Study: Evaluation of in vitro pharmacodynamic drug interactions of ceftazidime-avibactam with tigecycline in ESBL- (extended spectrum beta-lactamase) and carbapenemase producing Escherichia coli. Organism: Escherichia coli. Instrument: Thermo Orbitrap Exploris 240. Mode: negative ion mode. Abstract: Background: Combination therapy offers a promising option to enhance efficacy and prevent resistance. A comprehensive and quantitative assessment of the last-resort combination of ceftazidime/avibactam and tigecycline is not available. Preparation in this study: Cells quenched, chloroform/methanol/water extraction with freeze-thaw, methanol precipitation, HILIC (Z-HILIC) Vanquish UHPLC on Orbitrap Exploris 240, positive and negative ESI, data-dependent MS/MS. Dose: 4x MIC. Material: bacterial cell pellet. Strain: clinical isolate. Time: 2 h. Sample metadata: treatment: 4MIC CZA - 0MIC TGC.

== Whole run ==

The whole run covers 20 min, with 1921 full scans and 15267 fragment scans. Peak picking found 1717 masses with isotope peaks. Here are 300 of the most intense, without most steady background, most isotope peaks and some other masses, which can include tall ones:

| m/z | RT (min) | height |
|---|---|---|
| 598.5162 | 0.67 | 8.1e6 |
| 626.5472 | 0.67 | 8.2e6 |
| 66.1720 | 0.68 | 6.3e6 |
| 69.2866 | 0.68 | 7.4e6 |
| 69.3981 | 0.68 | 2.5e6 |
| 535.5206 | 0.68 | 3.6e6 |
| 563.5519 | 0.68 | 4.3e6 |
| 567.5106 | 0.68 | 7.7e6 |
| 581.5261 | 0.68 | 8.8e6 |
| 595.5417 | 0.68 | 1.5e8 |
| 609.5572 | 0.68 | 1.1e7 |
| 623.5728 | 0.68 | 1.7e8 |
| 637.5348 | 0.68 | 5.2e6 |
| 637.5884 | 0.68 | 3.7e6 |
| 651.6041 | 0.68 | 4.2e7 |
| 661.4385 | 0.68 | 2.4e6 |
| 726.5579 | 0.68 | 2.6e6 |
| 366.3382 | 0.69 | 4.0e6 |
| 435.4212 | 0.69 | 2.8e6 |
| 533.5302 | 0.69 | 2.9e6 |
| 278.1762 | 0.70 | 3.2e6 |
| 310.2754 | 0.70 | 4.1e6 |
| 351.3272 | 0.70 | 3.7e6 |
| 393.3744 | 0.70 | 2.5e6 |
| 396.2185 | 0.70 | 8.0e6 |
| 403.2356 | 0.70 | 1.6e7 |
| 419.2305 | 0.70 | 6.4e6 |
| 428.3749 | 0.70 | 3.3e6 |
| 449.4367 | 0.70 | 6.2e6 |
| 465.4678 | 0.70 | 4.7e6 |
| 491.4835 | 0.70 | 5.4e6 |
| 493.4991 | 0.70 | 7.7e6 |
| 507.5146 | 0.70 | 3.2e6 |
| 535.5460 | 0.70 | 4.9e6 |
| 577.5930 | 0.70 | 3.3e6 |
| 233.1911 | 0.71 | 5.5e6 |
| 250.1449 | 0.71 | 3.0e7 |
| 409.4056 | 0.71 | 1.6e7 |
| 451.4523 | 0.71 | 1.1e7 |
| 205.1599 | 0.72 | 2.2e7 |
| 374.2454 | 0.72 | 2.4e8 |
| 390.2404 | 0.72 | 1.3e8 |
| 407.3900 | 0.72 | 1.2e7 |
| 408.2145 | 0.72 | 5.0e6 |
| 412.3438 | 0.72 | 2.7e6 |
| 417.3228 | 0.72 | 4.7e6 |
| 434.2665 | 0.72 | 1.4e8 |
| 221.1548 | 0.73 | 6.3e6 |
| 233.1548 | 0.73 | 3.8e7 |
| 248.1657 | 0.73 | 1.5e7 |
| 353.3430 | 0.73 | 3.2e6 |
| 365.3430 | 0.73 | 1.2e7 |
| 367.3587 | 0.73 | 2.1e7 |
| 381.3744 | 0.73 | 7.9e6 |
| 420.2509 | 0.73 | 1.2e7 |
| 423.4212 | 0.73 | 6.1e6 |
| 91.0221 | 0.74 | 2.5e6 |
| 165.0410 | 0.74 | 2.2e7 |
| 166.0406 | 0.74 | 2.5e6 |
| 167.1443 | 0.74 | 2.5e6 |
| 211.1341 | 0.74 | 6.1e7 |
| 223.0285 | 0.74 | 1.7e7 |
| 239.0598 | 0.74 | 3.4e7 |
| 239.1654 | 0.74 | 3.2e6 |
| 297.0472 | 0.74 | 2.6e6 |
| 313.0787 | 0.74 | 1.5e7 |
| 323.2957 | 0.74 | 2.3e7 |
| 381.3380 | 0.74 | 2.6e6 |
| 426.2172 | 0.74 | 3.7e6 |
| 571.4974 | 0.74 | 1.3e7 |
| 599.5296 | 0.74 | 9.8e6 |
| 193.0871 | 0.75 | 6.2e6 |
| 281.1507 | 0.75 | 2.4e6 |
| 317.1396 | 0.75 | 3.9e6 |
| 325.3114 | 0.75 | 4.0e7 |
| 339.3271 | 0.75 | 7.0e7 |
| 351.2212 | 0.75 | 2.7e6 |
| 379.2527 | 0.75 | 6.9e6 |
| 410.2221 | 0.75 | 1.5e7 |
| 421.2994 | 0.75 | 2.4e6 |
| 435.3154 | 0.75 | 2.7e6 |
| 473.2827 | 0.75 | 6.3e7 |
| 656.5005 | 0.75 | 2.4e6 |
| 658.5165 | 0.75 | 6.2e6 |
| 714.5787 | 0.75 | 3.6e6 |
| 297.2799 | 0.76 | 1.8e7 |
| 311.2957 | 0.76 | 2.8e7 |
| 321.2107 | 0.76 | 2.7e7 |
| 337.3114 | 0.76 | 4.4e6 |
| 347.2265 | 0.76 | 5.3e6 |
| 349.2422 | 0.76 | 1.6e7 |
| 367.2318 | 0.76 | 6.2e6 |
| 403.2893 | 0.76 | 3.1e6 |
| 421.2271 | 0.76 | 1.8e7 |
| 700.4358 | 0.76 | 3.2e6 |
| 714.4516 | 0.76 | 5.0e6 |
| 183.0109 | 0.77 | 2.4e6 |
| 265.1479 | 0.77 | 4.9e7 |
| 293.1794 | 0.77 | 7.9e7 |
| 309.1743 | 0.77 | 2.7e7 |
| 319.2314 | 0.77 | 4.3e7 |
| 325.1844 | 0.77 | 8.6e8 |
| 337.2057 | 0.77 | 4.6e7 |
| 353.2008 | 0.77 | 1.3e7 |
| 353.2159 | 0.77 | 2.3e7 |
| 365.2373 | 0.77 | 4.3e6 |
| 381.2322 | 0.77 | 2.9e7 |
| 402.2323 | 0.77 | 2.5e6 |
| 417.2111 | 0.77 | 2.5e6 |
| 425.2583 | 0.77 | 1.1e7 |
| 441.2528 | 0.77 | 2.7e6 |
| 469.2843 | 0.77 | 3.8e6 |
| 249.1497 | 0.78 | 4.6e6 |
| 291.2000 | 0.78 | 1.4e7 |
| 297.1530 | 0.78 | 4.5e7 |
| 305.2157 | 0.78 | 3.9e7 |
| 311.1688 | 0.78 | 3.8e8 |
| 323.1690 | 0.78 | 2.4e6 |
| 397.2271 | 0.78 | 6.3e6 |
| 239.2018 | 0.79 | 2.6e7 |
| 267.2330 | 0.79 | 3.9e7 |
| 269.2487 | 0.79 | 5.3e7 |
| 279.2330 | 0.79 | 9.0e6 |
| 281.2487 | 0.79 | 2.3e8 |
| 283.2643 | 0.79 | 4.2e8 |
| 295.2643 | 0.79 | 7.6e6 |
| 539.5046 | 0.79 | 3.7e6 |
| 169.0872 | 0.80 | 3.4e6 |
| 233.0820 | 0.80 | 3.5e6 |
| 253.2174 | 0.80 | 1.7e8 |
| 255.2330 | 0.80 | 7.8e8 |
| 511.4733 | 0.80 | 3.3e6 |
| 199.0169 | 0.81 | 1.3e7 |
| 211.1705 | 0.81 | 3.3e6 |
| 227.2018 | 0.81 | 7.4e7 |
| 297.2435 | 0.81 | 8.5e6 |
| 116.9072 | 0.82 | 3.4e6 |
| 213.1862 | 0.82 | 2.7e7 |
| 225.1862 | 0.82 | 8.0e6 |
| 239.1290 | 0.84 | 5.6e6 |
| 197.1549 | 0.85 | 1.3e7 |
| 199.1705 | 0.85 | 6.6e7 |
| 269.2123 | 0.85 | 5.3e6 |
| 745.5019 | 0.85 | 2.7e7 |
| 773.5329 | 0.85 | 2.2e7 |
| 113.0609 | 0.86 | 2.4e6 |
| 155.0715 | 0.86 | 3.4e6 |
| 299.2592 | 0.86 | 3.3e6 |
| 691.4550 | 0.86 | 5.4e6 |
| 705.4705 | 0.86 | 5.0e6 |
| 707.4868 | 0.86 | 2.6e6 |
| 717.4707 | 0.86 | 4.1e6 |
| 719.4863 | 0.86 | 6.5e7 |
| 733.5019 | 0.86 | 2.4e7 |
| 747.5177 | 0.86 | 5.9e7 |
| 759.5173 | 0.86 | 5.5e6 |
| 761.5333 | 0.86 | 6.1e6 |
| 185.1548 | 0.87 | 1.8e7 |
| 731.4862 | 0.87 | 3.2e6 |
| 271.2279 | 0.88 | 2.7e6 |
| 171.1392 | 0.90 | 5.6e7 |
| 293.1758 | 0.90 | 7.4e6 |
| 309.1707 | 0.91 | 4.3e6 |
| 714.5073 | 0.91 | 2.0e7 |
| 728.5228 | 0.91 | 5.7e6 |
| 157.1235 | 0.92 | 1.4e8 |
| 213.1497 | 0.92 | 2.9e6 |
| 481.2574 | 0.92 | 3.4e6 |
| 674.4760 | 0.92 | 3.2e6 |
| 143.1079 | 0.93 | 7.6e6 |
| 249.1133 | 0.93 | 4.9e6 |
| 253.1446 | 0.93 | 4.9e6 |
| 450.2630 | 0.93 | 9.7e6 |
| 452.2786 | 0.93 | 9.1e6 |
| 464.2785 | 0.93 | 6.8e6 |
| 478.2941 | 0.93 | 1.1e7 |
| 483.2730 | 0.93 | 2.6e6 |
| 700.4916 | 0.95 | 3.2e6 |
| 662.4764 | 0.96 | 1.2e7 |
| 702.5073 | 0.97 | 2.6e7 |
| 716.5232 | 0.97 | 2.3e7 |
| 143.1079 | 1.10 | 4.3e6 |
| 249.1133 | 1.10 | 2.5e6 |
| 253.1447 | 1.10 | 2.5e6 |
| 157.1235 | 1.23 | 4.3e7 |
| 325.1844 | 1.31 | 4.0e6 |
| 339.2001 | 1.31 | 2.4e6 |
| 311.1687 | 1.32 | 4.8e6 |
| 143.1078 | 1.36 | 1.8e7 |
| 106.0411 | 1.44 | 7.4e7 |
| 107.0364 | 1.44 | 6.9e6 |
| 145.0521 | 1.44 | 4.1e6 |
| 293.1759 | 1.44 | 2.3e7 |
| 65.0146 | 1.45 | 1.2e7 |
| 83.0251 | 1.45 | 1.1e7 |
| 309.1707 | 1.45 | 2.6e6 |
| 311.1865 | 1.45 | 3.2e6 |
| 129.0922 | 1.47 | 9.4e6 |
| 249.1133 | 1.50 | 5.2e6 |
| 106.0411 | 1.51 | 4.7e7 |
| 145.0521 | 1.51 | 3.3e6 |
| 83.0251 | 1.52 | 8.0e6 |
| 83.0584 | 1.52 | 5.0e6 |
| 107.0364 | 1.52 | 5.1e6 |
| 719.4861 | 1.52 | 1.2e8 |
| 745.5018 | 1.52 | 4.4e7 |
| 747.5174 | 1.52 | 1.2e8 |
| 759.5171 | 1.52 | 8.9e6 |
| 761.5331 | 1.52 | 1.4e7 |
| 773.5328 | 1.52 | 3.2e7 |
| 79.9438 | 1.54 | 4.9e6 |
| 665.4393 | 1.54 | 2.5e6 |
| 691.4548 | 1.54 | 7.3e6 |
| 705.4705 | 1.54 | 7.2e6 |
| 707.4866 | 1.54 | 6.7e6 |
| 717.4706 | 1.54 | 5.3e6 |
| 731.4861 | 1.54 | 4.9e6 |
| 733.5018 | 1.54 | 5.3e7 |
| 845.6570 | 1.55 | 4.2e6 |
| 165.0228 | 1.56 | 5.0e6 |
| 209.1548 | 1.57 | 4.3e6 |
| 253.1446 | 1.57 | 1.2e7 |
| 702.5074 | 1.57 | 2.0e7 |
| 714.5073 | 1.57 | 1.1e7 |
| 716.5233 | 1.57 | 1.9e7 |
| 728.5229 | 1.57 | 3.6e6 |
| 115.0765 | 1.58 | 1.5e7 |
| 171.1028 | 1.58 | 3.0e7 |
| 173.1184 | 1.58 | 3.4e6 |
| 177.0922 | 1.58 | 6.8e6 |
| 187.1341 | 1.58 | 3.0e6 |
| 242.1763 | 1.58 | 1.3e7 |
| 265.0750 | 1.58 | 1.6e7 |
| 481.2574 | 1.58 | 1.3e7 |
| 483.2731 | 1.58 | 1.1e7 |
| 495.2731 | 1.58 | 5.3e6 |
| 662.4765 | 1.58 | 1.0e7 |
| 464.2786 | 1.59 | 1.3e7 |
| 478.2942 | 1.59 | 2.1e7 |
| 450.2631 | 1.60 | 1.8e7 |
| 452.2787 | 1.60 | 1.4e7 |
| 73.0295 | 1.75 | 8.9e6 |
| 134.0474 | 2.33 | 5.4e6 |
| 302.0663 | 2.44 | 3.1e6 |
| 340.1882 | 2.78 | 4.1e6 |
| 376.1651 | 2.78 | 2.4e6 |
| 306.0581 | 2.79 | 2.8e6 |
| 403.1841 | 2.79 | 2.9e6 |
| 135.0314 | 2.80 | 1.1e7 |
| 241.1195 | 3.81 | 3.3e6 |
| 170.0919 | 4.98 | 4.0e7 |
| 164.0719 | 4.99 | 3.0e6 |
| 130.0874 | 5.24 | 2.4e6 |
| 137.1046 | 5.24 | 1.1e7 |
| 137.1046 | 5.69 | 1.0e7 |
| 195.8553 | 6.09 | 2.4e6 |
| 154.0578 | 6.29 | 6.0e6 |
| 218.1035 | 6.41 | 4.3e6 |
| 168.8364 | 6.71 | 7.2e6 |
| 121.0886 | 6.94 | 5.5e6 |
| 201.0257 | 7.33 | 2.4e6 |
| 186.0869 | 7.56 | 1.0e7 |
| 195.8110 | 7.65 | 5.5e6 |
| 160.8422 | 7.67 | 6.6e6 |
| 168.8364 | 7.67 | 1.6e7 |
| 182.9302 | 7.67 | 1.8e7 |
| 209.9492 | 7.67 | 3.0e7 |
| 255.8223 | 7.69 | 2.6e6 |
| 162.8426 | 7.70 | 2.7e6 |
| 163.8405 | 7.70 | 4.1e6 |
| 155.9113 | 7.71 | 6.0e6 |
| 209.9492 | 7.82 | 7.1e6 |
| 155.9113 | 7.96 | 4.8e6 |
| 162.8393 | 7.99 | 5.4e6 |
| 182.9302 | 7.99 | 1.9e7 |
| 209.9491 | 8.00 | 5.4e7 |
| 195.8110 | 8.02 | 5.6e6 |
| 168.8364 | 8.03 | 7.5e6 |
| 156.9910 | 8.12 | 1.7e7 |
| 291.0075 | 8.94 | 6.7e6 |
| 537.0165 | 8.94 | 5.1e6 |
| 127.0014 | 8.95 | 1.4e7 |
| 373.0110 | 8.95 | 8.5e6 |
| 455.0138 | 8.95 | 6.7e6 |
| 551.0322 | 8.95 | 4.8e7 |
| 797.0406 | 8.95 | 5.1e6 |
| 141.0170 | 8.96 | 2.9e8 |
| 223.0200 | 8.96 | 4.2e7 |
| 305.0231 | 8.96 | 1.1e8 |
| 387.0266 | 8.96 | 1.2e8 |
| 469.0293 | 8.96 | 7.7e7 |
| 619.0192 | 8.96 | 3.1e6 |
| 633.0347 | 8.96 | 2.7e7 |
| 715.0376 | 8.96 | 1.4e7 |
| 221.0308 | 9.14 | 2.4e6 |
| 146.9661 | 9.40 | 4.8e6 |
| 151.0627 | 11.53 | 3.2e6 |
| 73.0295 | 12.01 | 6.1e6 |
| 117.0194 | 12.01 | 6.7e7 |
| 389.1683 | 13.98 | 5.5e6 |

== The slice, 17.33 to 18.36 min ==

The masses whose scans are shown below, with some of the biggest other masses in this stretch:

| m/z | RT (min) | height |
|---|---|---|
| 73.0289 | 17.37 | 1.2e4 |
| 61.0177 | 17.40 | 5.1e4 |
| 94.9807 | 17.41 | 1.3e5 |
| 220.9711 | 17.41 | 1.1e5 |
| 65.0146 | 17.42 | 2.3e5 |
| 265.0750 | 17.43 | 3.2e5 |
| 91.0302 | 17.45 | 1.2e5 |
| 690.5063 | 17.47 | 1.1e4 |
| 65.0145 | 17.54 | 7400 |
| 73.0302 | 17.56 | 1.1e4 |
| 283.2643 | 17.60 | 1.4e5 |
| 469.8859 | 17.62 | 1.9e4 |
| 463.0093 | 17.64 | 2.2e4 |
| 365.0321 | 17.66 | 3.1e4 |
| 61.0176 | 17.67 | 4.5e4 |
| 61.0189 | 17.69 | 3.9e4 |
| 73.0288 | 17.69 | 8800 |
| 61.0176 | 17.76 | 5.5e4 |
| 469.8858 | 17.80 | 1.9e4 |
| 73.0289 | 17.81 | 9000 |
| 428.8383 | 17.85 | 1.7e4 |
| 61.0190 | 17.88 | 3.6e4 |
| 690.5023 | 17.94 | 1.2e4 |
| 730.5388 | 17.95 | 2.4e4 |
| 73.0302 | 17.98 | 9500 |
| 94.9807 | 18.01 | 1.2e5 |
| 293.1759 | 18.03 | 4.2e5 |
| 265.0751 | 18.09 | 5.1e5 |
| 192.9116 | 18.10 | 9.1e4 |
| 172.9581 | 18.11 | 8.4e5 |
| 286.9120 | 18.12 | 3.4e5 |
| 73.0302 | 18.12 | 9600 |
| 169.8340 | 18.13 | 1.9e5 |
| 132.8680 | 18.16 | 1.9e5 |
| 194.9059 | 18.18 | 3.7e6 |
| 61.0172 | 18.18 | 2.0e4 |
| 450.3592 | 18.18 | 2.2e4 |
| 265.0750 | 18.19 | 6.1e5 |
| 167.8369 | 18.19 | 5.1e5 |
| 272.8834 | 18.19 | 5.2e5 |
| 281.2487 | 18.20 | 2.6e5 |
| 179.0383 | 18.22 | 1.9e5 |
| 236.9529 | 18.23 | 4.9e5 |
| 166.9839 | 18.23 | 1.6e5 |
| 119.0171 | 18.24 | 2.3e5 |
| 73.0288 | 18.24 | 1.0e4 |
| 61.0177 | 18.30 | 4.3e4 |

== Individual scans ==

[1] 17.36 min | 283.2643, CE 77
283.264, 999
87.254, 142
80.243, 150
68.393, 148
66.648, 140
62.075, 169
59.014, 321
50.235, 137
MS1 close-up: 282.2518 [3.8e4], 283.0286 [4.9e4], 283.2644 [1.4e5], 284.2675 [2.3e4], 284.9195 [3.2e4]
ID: Composition C18H35O2-; not identified further. A better scan would help confirm this.

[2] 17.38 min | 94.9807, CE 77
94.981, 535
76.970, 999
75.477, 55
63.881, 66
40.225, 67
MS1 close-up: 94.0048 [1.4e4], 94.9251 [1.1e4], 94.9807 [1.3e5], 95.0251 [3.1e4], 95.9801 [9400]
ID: Likely formula CH4O3S ([M-H]-, ion CH3O3S-). A better scan would help confirm this. Confidence 0.78.
Structure candidates for CH4O3S [M-H]-, most likely first: Methanesulfonic acid, CS(=O)(=O)O 0.29; C=S(=O)(O)O 0.05; hydroxymethanesulfinic acid, O=S(O)CO 0.03; not listed 0.63
Peaks: 94.981: precursor; 76.970: CHO2S- (H2O lost)

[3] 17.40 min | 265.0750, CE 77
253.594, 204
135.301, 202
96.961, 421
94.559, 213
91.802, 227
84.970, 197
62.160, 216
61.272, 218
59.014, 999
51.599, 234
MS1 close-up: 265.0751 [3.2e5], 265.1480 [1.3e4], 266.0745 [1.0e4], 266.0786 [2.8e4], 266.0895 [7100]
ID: Likely formula C10H18O6S ([M-H]-, ion C10H17O6S-). Some main peaks are unassigned, so the spectrum may be mixed.

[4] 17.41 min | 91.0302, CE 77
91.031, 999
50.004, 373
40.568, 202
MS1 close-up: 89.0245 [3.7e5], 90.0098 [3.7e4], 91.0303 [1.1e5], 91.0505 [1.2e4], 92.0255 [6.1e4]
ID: Likely formula C5H4N2 ([M-H]-, ion C5H3N2-). A better scan would help confirm this. Confidence 0.88.
Structure candidates for C5H4N2 [M-H]-, most likely first: Pyrrole-2-carbonitrile, N#Cc1ccc[nH]1 0.39; 1H-pyrrole-3-carbonitrile, N#Cc1cc[nH]c1 0.07; not listed 0.54
Peaks: 91.031: precursor; 50.004: C3N- (C2H3N lost)

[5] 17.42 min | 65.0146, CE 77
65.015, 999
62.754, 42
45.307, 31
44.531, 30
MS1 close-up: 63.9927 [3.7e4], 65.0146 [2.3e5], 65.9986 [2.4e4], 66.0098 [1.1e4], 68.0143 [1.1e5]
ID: Best ion formula, uncertain: C3HN2-. A better scan would help confirm this.

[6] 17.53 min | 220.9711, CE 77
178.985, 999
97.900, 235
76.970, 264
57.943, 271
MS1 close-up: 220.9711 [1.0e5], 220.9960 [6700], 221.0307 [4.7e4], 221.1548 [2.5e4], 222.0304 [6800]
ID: Likely inorganic or metal-containing ion. Confidence 0.65.

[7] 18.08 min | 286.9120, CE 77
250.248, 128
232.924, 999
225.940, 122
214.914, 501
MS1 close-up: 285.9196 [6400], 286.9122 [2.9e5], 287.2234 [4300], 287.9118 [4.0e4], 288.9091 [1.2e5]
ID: Likely inorganic or metal-containing ion. Confidence 0.65.

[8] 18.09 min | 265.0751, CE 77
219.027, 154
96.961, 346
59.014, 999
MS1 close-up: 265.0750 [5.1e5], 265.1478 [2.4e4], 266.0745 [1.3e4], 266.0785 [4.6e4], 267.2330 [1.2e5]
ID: Likely formula C10H18O6S ([M-H]-, ion C10H17O6S-). Confidence 0.74.
Peaks: 96.961: HO4S-; 59.014: C2H3O2-

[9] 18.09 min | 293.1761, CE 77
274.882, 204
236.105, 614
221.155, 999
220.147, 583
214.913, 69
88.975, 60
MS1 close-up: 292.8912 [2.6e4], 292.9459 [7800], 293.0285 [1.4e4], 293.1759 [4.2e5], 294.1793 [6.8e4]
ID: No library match. Tentative formulas, best first: C17H25O4- 0.88.

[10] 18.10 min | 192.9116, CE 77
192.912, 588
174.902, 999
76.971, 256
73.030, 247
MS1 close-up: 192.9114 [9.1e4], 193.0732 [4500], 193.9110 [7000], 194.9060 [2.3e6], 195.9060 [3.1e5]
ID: Likely inorganic or metal-containing ion. A better scan would help confirm this. Confidence 0.78.

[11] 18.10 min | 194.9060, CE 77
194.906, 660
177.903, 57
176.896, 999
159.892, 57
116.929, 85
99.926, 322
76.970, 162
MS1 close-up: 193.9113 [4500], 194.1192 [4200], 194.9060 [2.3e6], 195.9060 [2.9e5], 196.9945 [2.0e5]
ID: Likely inorganic or metal-containing ion. Confidence 0.80.

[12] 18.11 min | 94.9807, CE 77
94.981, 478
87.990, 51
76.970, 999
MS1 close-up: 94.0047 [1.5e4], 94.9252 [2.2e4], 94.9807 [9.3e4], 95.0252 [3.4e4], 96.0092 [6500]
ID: Likely formula CH4O3S ([M-H]-, ion CH3O3S-). A better scan would help confirm this. Confidence 0.78.
Structure candidates for CH4O3S [M-H]-, most likely first: Methanesulfonic acid, CS(=O)(=O)O 0.29; C=S(=O)(O)O 0.05; hydroxymethanesulfinic acid, O=S(O)CO 0.03; not listed 0.63
Peaks: 94.981: precursor; 76.970: CHO2S- (H2O lost)

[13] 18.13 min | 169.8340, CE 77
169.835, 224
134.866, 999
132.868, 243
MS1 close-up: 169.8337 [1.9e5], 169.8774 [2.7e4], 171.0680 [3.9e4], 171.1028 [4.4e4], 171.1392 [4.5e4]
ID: Likely inorganic or metal-containing ion. A better scan would help confirm this. Confidence 0.78.

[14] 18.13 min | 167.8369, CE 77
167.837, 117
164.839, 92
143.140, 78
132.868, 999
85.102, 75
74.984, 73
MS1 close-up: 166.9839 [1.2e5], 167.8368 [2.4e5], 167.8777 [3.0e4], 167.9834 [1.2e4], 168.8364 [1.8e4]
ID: Likely inorganic or metal-containing ion. Confidence 0.65.

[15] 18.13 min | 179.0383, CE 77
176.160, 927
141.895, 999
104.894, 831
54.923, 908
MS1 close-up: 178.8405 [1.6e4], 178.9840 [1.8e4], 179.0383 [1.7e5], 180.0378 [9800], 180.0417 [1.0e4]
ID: Best ion formula, uncertain: C6H11O4S-. Some main peaks are unassigned, so the spectrum may be mixed.

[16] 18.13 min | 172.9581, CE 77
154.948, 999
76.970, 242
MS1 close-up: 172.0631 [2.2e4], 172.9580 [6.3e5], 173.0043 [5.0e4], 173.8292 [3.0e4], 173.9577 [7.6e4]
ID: Best ion formula, uncertain: C2H5O5S2-. A better scan would help confirm this. Confidence 0.77.
Peaks: 154.948: C2H3O4S2- (H2O lost); 76.970: CHO2S- (CH4O3S lost)

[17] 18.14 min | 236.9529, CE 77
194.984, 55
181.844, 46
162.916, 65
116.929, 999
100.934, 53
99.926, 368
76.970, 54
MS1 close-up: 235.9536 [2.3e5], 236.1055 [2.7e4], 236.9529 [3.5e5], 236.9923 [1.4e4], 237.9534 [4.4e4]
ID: Likely inorganic or metal-containing ion. A better scan would help confirm this. Confidence 0.78.

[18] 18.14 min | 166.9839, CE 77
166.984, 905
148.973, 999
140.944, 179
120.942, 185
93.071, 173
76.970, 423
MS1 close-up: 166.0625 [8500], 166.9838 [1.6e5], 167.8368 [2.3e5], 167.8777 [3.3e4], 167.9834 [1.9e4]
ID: Best ion formula, uncertain: C4H7O3S2-. Confidence 0.52.
Structure candidates for C4H8O3S2 [M-H]-, most likely first: 2,3-bis(sulfanyl)oxolane-2,4-diol, OC1COC(O)(S)C1S 0.10; not listed 0.90
Peaks: 166.984: precursor; 148.973: C4H5O2S2- (H2O lost); 120.942: C2HO2S2- (C2H6O lost); 76.970: CHO2S- (C3H6OS lost)

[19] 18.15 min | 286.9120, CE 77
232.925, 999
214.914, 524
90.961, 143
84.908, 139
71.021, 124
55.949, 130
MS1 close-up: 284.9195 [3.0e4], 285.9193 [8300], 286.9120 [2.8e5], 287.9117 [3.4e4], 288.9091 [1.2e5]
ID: Likely inorganic or metal-containing ion. Confidence 0.65.

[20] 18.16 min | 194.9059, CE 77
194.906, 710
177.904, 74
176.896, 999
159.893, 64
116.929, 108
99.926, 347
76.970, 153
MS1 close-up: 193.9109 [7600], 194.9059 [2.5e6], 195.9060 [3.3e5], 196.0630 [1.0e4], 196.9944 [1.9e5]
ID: Likely inorganic or metal-containing ion. Confidence 0.80.

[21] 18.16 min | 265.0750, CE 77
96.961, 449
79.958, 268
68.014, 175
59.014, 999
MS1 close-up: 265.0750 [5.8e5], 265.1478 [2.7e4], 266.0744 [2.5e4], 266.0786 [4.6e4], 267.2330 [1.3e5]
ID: Best ion formula, uncertain: C10H17O6S-. A better scan would help confirm this. Confidence 0.88.
Peaks: 96.961: HO4S-; 59.014: C2H3O2-

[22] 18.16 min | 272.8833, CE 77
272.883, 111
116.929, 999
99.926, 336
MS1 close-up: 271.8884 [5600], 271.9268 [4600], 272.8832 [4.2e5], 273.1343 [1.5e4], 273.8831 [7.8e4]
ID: Likely inorganic or metal-containing ion. A better scan would help confirm this. Confidence 0.78.

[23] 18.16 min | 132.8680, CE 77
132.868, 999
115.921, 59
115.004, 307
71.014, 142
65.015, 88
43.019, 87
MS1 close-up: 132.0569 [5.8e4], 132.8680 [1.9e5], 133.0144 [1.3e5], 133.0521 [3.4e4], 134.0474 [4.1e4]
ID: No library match. No confident formula. The spectrum may be mixed.

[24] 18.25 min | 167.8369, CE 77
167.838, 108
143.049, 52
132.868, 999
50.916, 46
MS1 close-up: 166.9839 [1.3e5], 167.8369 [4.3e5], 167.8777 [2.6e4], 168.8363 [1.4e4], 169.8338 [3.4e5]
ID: Likely inorganic or metal-containing ion. A better scan would help confirm this. Confidence 0.78.

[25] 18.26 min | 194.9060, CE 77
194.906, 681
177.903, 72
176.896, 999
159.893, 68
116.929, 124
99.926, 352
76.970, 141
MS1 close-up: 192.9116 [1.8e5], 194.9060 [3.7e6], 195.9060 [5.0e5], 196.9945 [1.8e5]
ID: Likely inorganic or metal-containing ion. Confidence 0.80.

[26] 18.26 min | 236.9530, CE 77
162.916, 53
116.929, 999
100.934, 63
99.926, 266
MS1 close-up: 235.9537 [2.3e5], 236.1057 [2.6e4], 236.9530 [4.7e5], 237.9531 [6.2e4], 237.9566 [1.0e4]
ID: Likely inorganic or metal-containing ion. A better scan would help confirm this. Confidence 0.78.

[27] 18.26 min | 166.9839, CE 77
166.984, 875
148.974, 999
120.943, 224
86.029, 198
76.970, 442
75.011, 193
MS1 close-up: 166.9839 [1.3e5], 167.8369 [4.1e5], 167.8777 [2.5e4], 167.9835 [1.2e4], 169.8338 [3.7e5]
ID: Best ion formula, uncertain: C4H7O3S2-. Confidence 0.79.
Peaks: 166.984: precursor; 148.974: C4H5O2S2- (H2O lost); 120.943: C2HO2S2- (C2H6O lost); 76.970: CHO2S- (C3H6OS lost)

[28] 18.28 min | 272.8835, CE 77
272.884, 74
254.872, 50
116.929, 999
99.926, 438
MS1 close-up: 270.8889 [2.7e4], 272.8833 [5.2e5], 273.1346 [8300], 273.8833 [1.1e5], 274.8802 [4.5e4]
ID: Likely inorganic or metal-containing ion. A better scan would help confirm this. Confidence 0.78.

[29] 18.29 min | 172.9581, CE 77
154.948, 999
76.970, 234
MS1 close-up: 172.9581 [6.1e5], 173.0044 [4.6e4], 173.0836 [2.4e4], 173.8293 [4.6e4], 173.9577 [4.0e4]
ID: Best ion formula, uncertain: C2H5O5S2-. Confidence 0.51.
Peaks: 154.948: C2H3O4S2- (H2O lost); 76.970: CHO2S- (CH4O3S lost)

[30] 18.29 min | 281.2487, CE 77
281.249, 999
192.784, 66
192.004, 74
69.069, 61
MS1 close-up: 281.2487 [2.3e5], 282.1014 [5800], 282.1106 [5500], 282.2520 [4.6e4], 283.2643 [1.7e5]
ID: Likely formula C18H34O2 ([M-H]-, ion C18H33O2-).

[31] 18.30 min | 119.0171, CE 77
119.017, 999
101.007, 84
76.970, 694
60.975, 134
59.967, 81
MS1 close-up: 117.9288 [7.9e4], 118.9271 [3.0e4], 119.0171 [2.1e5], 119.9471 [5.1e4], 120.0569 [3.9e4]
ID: Best ion formula, uncertain: C4H7O2S-. Confidence 0.51. Class: Sulfonyls.
Peaks: 119.017: precursor; 101.007: C4H5OS- (H2O lost); 76.970: CHO2S- (C3H6 lost); 60.975: CHOS- (C3H6O lost)

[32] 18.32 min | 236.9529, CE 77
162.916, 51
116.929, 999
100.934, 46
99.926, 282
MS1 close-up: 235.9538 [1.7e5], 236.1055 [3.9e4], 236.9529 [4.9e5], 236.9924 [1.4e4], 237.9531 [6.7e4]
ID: Likely inorganic or metal-containing ion. A better scan would help confirm this. Confidence 0.78.

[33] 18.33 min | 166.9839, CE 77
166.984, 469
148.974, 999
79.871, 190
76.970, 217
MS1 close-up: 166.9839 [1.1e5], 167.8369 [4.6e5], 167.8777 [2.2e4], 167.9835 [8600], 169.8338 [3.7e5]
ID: Best ion formula, uncertain: C4H7O3S2-. Confidence 0.51.
Peaks: 166.984: precursor; 148.974: C4H5O2S2- (H2O lost); 76.970: CHO2S- (C3H6OS lost)

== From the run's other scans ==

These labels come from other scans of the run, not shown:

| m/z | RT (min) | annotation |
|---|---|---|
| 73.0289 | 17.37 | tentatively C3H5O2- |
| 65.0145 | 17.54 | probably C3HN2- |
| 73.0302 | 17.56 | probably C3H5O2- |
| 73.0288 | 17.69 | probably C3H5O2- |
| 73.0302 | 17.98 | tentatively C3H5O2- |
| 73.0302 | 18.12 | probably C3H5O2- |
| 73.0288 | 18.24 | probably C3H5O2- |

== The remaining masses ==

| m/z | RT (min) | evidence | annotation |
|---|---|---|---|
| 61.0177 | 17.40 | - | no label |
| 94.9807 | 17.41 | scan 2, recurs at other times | probably CH4O3S [M-H]- (perhaps background, or a peak's tail) |
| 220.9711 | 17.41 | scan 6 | probably an inorganic or metal-containing ion |
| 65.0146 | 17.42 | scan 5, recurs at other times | tentatively C3HN2- (perhaps background, or a peak's tail) |
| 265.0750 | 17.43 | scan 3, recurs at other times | probably C10H18O6S [M-H]- (the spectrum may be mixed) (perhaps background, or a peak's tail) |
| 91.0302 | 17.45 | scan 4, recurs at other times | probably C5H4N2 [M-H]- (perhaps background, or a peak's tail) |
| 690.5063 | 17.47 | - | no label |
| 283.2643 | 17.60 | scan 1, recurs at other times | probably C18H35O2- (perhaps background, or a peak's tail) |
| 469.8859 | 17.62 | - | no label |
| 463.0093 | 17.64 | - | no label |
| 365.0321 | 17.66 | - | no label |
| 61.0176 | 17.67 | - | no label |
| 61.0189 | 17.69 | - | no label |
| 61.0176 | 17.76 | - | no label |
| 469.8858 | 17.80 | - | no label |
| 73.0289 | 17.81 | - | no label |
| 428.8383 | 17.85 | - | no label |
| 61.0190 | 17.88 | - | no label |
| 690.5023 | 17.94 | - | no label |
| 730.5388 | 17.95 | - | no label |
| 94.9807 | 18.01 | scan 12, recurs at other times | probably CH4O3S [M-H]- (perhaps background, or a peak's tail) |
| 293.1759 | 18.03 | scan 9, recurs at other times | no label (perhaps background, or a peak's tail) |
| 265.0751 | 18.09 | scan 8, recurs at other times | probably C10H18O6S [M-H]- (perhaps background, or a peak's tail) |
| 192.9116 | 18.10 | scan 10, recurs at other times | probably an inorganic or metal-containing ion (perhaps background, or a peak's tail) |
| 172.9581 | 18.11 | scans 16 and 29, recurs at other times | tentatively C2H5O5S2- (perhaps background, or a peak's tail) |
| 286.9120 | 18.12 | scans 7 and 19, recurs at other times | probably an inorganic or metal-containing ion (perhaps background, or a peak's tail) |
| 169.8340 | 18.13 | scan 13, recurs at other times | probably an inorganic or metal-containing ion (perhaps background, or a peak's tail) |
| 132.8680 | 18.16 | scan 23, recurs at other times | no label (perhaps background, or a peak's tail) |
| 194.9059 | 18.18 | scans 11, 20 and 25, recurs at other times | probably an inorganic or metal-containing ion (perhaps background, or a peak's tail) |
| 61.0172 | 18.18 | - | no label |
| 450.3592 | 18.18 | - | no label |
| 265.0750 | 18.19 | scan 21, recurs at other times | tentatively C10H17O6S- (perhaps background, or a peak's tail) |
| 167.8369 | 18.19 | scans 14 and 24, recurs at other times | probably an inorganic or metal-containing ion (perhaps background, or a peak's tail) |
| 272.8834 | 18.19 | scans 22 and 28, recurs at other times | probably an inorganic or metal-containing ion (perhaps background, or a peak's tail) |
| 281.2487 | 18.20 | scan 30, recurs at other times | probably C18H34O2 [M-H]- (perhaps background, or a peak's tail) |
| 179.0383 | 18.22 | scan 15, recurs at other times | tentatively C6H11O4S- (the spectrum may be mixed) (perhaps background, or a peak's tail) |
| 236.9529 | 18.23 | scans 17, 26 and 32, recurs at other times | probably an inorganic or metal-containing ion (perhaps background, or a peak's tail) |
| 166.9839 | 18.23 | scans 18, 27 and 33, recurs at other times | tentatively C4H7O3S2- (perhaps background, or a peak's tail) |
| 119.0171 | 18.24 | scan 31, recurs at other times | tentatively C4H7O2S- (perhaps background, or a peak's tail) |
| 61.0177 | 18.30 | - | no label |